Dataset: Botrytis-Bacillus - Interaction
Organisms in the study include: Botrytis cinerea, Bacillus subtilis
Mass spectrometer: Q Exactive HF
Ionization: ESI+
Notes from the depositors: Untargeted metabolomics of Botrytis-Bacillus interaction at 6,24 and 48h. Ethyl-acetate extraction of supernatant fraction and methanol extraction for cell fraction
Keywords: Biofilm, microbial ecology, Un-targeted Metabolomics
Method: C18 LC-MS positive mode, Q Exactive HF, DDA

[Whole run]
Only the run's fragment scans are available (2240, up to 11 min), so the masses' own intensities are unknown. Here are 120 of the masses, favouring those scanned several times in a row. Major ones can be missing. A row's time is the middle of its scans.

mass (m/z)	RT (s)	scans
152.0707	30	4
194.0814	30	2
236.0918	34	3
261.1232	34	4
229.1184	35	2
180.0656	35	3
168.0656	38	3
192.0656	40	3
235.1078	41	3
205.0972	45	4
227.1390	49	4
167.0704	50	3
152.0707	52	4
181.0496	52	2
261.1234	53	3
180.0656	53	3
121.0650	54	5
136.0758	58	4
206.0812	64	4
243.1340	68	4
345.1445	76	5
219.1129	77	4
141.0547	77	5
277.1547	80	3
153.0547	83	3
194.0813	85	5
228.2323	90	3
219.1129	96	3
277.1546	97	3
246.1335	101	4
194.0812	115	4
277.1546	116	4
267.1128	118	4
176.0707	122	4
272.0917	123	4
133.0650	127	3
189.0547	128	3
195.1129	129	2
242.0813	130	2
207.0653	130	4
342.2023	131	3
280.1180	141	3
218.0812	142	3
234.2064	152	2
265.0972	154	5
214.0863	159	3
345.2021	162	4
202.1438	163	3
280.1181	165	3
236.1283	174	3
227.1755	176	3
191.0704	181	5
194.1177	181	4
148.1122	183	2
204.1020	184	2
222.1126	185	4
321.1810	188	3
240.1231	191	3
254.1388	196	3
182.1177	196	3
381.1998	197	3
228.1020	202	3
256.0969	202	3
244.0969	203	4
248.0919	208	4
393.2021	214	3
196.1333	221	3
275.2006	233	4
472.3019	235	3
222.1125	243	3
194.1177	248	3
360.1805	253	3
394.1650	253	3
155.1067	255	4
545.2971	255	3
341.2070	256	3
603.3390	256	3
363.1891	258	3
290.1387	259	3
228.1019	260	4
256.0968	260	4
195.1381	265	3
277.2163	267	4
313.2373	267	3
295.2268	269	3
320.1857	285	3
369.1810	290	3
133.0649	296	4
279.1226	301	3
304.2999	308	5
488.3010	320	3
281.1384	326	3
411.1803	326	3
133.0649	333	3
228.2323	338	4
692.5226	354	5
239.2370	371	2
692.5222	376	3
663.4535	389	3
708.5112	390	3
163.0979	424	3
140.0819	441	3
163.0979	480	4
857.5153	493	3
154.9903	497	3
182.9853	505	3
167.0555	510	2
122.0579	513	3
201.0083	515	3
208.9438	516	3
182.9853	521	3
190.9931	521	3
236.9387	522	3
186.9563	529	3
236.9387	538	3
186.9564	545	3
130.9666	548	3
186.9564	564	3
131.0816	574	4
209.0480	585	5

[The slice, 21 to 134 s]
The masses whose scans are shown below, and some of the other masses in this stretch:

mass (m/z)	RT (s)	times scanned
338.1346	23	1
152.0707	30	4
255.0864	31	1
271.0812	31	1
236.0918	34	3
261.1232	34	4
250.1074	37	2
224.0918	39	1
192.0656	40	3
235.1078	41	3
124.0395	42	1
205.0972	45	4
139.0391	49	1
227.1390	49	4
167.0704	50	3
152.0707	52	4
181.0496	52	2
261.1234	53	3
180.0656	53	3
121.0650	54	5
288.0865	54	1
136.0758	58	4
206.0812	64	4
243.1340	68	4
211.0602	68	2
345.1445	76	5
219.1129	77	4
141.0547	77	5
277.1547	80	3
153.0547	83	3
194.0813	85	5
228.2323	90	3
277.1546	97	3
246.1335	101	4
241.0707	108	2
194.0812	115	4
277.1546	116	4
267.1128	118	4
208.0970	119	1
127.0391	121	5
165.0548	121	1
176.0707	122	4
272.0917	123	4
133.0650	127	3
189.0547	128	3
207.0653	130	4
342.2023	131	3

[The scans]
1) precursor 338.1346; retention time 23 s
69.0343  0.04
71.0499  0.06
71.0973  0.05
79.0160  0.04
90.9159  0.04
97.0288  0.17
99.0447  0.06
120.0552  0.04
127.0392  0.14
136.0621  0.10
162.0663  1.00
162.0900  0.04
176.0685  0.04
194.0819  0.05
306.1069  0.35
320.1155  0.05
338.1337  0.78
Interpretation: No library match. No formula scored well. Low-mass fragments fit 162.0663 C8H8N3O+, 136.0621 C5H6N5+, 127.0392 C6H7O3+, 99.0447 C5H7O2+, 97.0288 C5H5O2+.

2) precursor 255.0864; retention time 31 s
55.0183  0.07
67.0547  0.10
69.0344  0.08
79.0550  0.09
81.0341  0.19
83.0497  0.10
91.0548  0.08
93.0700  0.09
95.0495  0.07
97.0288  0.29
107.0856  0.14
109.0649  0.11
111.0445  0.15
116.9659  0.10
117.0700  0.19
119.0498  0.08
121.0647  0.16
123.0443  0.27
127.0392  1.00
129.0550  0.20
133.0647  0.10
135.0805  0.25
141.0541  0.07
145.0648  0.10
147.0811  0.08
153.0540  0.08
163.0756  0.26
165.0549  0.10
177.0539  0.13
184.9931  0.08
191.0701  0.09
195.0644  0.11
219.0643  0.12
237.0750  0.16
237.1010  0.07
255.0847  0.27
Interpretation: Composition C12H15O6+; not identified further. Confidence 0.99.
Annotated peaks:
  55.0183: C3H3O+
  67.0547: C5H7+
  69.0344: C4H5O+
  79.0550: C6H7+
  81.0341: C5H5O+
  83.0497: C5H7O+
  91.0548: C7H7+
  93.0700: C7H9+
  95.0495: C6H7O+
  97.0288: C5H5O2+
  107.0856: C8H11+
  109.0649: C7H9O+
  111.0445: C6H7O2+
  117.0700: C9H9+
  119.0498: C8H7O+
  121.0647: C8H9O+
  123.0443: C7H7O2+
  127.0392: C6H7O3+
  129.0550: C6H9O3+
  133.0647: C9H9O+
  135.0805: C9H11O+
  141.0541: C7H9O3+
  145.0648: C10H9O+
  147.0811: C10H11O+
  163.0756: C10H11O2+
  165.0549: C9H9O3+
  191.0701: C11H11O3+
  255.0847: C12H15O6+ (precursor)

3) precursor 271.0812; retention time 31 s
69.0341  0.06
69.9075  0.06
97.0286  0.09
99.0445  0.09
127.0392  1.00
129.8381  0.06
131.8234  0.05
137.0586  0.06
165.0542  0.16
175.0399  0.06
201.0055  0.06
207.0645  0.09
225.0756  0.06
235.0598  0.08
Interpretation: Composition C12H15O7+; not identified further. Confidence 1.00.
Annotated peaks:
  69.0341: C4H5O+
  97.0286: C5H5O2+
  99.0445: C5H7O2+
  127.0392: C6H7O3+
  165.0542: C9H9O3+
  175.0399: C10H7O3+
  225.0756: C11H13O5+
  235.0598: C12H11O5+

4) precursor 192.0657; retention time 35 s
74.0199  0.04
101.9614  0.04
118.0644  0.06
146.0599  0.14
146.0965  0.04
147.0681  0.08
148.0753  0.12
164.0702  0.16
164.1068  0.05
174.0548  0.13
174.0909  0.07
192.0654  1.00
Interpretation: C10H10NO3+; most likely C10H9NO3 as [M+H]+. No structure assigned. Confidence 0.94.
Candidates for C10H9NO3 [M+H]+, with the chance of each:
  0.12 2-(2H-pyrano[3,2-b]pyridin-4-yl)acetic acid, O=C(O)CC1=CCOc2cccnc21
  0.03 O=C1C=C(C(=O)O)C23CC2CN=C3C1
  0.85 something else
Annotated peaks:
  146.0599: C9H8NO+
  147.0681: C9H9NO+•
  148.0753: C9H10NO+
  164.0702: C9H10NO2+
  174.0548: C10H8NO2+
  192.0654: C10H10NO3+ (precursor)

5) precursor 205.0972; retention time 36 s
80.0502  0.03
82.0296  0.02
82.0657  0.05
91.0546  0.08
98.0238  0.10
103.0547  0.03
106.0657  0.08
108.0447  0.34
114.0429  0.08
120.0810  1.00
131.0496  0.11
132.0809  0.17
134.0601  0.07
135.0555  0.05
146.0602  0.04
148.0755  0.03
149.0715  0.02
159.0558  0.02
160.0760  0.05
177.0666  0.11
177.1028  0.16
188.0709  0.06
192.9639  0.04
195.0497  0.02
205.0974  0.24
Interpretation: C11H13N2O2+; most likely C11H12N2O2 as [M+H]+. No structure assigned. Confidence 0.95. Class: Carboxylic acids and derivatives.
Candidates for C11H12N2O2 [M+H]+, with the chance of each:
  0.42 O=C1CNC(=O)C(Cc2ccccc2)N1
  0.58 something else
Annotated peaks:
  82.0657: C5H8N+
  91.0546: C7H7+
  98.0238: C4H4NO2+
  106.0657: C7H8N+
  108.0447: C6H6NO+
  120.0810: C8H10N+
  131.0496: C9H7O+
  132.0809: C9H10N+
  134.0601: C8H8NO+
  135.0555: C7H7N2O+
  146.0602: C9H8NO+
  160.0760: C10H10NO+
  177.0666: C9H9N2O2+
  177.1028: C10H13N2O+
  188.0709: C11H10NO2+
  205.0974: C11H13N2O2+ (precursor)

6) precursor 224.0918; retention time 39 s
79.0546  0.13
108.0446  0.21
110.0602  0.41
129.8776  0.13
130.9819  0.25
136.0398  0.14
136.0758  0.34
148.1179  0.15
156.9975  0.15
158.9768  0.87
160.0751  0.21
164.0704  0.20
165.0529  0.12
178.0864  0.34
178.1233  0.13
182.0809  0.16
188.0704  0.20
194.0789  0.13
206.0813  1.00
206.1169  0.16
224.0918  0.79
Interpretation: Composition C11H14NO4+; not identified further. Confidence 0.98.
Annotated peaks:
  79.0546: C6H7+
  108.0446: C6H6NO+
  110.0602: C6H8NO+
  136.0398: C7H6NO2+
  136.0758: C8H10NO+
  164.0704: C9H10NO2+
  178.0864: C10H12NO2+
  182.0809: C9H12NO3+
  188.0704: C11H10NO2+
  206.0813: C11H12NO3+
  224.0918: C11H14NO4+ (precursor)

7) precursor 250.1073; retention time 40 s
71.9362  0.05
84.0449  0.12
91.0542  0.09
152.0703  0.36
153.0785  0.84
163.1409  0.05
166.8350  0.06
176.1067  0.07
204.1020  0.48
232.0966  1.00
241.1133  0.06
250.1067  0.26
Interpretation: C13H16NO4+; most likely C13H15NO4 as [M+H]+. No structure assigned. Confidence 0.75.
Annotated peaks:
  84.0449: C4H6NO+
  91.0542: C7H7+
  152.0703: C8H10NO2+
  153.0785: C8H11NO2+•
  176.1067: C11H14NO+
  204.1020: C12H14NO2+
  232.0966: C13H14NO3+
  250.1067: C13H16NO4+ (precursor)

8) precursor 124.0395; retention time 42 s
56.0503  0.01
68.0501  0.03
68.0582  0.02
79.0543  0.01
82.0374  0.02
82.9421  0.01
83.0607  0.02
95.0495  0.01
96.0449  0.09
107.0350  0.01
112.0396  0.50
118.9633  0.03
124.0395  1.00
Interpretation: Composition C6H6NO2+; not identified further. Confidence 0.98.
Candidates for C6H5NO2 [M+H]+, with the chance of each:
  0.10 5-hydroxypyridine-2-carbaldehyde, O=Cc1ccc(O)cn1
  0.04 3-hydroxypyridine-2-carbaldehyde, O=Cc1ncccc1O
  0.04 4-oxo-1H-pyridine-2-carbaldehyde, O=Cc1cc(=O)cc[nH]1
  0.04 [1,3]dioxolo[4,5-b]pyridine, c1cnc2c(c1)OCO2
  0.78 something else
Annotated peaks:
  68.0501: C4H6N+
  96.0449: C5H6NO+
  124.0395: C6H6NO2+ (precursor)

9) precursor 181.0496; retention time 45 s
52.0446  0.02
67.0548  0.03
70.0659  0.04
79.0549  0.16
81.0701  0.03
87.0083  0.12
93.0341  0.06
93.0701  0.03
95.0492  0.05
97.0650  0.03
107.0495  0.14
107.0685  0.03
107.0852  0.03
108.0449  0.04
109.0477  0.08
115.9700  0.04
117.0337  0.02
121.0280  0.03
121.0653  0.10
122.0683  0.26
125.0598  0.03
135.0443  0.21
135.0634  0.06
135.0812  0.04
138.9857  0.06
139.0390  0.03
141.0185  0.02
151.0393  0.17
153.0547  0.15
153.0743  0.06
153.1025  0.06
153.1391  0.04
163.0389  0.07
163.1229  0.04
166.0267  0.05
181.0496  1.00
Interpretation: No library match. No formula scored well. Mass differences fit CO to 153.0547, CH2O to 151.0393, CH2O2 to 135.0443, C2H2O3 to 107.0495. Low-mass fragments fit 153.0547 C8H9O3+, 141.0185 C6H5O4+, 139.0390 C7H7O3+, 125.0598 C7H9O2+, 121.0653 C8H9O+, 108.0449 C6H6NO+, 107.0495 C7H7O+, 95.0492 C6H7O+, 93.0701 C7H9+, 93.0341 C6H5O+, 87.0083 C3H3O3+, 79.0549 C6H7+, 67.0548 C5H7+.

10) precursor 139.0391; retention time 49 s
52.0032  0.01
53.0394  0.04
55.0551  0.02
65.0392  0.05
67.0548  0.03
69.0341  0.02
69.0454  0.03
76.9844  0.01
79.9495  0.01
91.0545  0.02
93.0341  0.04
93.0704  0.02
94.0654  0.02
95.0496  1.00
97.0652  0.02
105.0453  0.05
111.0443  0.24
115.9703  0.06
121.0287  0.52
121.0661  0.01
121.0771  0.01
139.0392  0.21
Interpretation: C7H7O3+; most likely C7H6O3 as [M+H]+. No structure assigned. Confidence 0.97. Class: Benzene and substituted derivatives.
Candidates for C7H6O3 [M+H]+, with the chance of each:
  0.40 4-Hydroxybenzoic acid, O=C(O)c1ccc(O)cc1
  0.12 3-hydroxybenzoic acid, O=C(O)c1cccc(O)c1
  0.03 Salicylic acid, O=C(O)c1ccccc1O
  0.45 something else
Annotated peaks:
  53.0394: C4H5+
  65.0392: C5H5+
  93.0341: C6H5O+
  95.0496: C6H7O+
  111.0443: C6H7O2+
  121.0287: C7H5O2+
  139.0392: C7H7O3+ (precursor)

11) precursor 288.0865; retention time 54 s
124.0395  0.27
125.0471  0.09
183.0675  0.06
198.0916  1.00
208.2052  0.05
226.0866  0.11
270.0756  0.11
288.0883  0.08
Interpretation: C15H14NO5+; most likely C15H13NO5 as [M+H]+. No structure assigned. Confidence 0.88.
Annotated peaks:
  124.0395: C6H6NO2+
  198.0916: C13H12NO+
  226.0866: C14H12NO2+
  288.0883: C15H14NO5+ (precursor)

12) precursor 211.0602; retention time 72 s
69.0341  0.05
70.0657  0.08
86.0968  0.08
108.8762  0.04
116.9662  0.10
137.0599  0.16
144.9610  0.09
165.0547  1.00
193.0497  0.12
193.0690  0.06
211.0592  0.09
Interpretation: C10H11O5+; most likely C10H10O5 as [M+H]+. No structure assigned. Confidence 0.93.
Annotated peaks:
  69.0341: C4H5O+
  137.0599: C8H9O2+
  165.0547: C9H9O3+
  193.0497: C10H9O4+
  211.0592: C10H11O5+ (precursor)

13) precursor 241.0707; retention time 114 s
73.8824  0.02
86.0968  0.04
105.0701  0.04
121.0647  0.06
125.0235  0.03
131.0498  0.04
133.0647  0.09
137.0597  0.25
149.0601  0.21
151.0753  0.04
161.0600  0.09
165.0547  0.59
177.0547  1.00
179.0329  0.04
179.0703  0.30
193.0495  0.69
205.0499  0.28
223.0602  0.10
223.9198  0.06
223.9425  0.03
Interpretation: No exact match. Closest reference: Asperochrin F, CC1OC(=O)c2c(ccc(O)c2O)C1O ([M+H]+ 211.0601), shifted by +30.0106 (+CH2O). 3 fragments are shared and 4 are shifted. Likely C11H12O6, observed as [M+H]+. Treat the relationship as a lead only.
Annotated peaks:
  121.0647: C8H9O+
  137.0597: C8H9O2+
  149.0601: C9H9O2+
  165.0547: C9H9O3+
  177.0547: C10H9O3+
  193.0495: C10H9O4+
  205.0499: C11H9O4+
  223.0602: C11H11O5+

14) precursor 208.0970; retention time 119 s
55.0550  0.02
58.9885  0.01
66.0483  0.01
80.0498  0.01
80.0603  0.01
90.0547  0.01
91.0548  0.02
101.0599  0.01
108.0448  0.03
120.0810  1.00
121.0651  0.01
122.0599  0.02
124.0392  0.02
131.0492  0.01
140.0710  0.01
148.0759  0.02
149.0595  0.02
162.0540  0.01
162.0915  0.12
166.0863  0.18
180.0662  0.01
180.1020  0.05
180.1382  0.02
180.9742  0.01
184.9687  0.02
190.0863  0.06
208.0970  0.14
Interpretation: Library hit: N-acetylphenylalanine; C11H13NO3; [M+H]+; CC(=O)NC(Cc1ccccc1)C(=O)O.
Annotated peaks:
  120.0810: C8H10N+ phenylalanine immonium
  131.0492: C9H7O+
  149.0595: C9H9O2+ from *C(Cc1ccccc1)C(=O)O
  162.0915: C10H12NO+
  166.0863: C9H12NO2+
  208.0970: C11H14NO3+ (precursor)

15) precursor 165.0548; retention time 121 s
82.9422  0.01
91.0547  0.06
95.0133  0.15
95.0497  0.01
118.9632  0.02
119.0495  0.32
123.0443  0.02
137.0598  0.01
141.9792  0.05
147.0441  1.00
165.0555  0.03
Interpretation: Composition C9H9O3+; not identified further. Confidence 1.00. Class: Cinnamic acids and derivatives.
Annotated peaks:
  91.0547: C7H7+
  95.0133: C5H3O2+
  119.0495: C8H7O+
  147.0441: C9H7O2+
  165.0555: C9H9O3+ (precursor)

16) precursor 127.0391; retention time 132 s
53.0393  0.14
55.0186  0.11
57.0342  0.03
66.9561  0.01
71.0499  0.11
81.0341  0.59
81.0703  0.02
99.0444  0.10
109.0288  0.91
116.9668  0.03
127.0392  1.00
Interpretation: Composition C6H7O3+; not identified further. Confidence 1.00.
Annotated peaks:
  53.0393: C4H5+
  55.0186: C3H3O+
  71.0499: C4H7O+
  81.0341: C5H5O+
  99.0444: C5H7O2+
  109.0288: C6H5O2+
  127.0392: C6H7O3+ (precursor)

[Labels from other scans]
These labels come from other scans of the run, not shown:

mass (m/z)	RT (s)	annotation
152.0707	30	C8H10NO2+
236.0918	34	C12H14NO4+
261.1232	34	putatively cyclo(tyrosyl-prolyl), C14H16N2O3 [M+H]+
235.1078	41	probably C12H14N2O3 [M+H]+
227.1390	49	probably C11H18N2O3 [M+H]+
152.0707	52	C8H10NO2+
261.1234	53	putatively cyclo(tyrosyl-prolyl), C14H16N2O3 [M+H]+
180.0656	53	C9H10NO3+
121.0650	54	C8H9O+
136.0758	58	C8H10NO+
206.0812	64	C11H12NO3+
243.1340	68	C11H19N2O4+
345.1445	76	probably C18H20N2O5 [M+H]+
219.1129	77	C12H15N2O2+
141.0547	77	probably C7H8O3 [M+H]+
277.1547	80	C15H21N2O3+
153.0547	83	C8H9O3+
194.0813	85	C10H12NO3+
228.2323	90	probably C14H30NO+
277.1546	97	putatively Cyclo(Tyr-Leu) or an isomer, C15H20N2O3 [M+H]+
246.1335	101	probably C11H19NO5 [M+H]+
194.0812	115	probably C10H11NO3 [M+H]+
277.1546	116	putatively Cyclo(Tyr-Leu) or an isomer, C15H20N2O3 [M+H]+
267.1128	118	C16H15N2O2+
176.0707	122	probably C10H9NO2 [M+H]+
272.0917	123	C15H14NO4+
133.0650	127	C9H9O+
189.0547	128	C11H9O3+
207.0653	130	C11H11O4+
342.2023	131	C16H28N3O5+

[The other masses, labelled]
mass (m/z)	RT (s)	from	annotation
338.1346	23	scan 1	unassigned
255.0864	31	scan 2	C12H15O6+
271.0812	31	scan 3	C12H15O7+
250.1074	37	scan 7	probably C13H15NO4 [M+H]+
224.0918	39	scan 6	C11H14NO4+
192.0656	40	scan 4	probably C10H9NO3 [M+H]+
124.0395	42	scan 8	C6H6NO2+
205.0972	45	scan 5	probably C11H12N2O2 [M+H]+
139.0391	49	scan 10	probably C7H6O3 [M+H]+
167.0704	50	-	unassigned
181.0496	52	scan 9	unassigned
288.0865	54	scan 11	probably C15H13NO5 [M+H]+
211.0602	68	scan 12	probably C10H10O5 [M+H]+
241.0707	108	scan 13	probably C11H12O6 [M+H]+
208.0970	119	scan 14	putatively N-acetylphenylalanine, C11H13NO3 [M+H]+
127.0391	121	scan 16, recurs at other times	C6H7O3+ (perhaps background, or a peak's tail)
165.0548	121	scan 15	C9H9O3+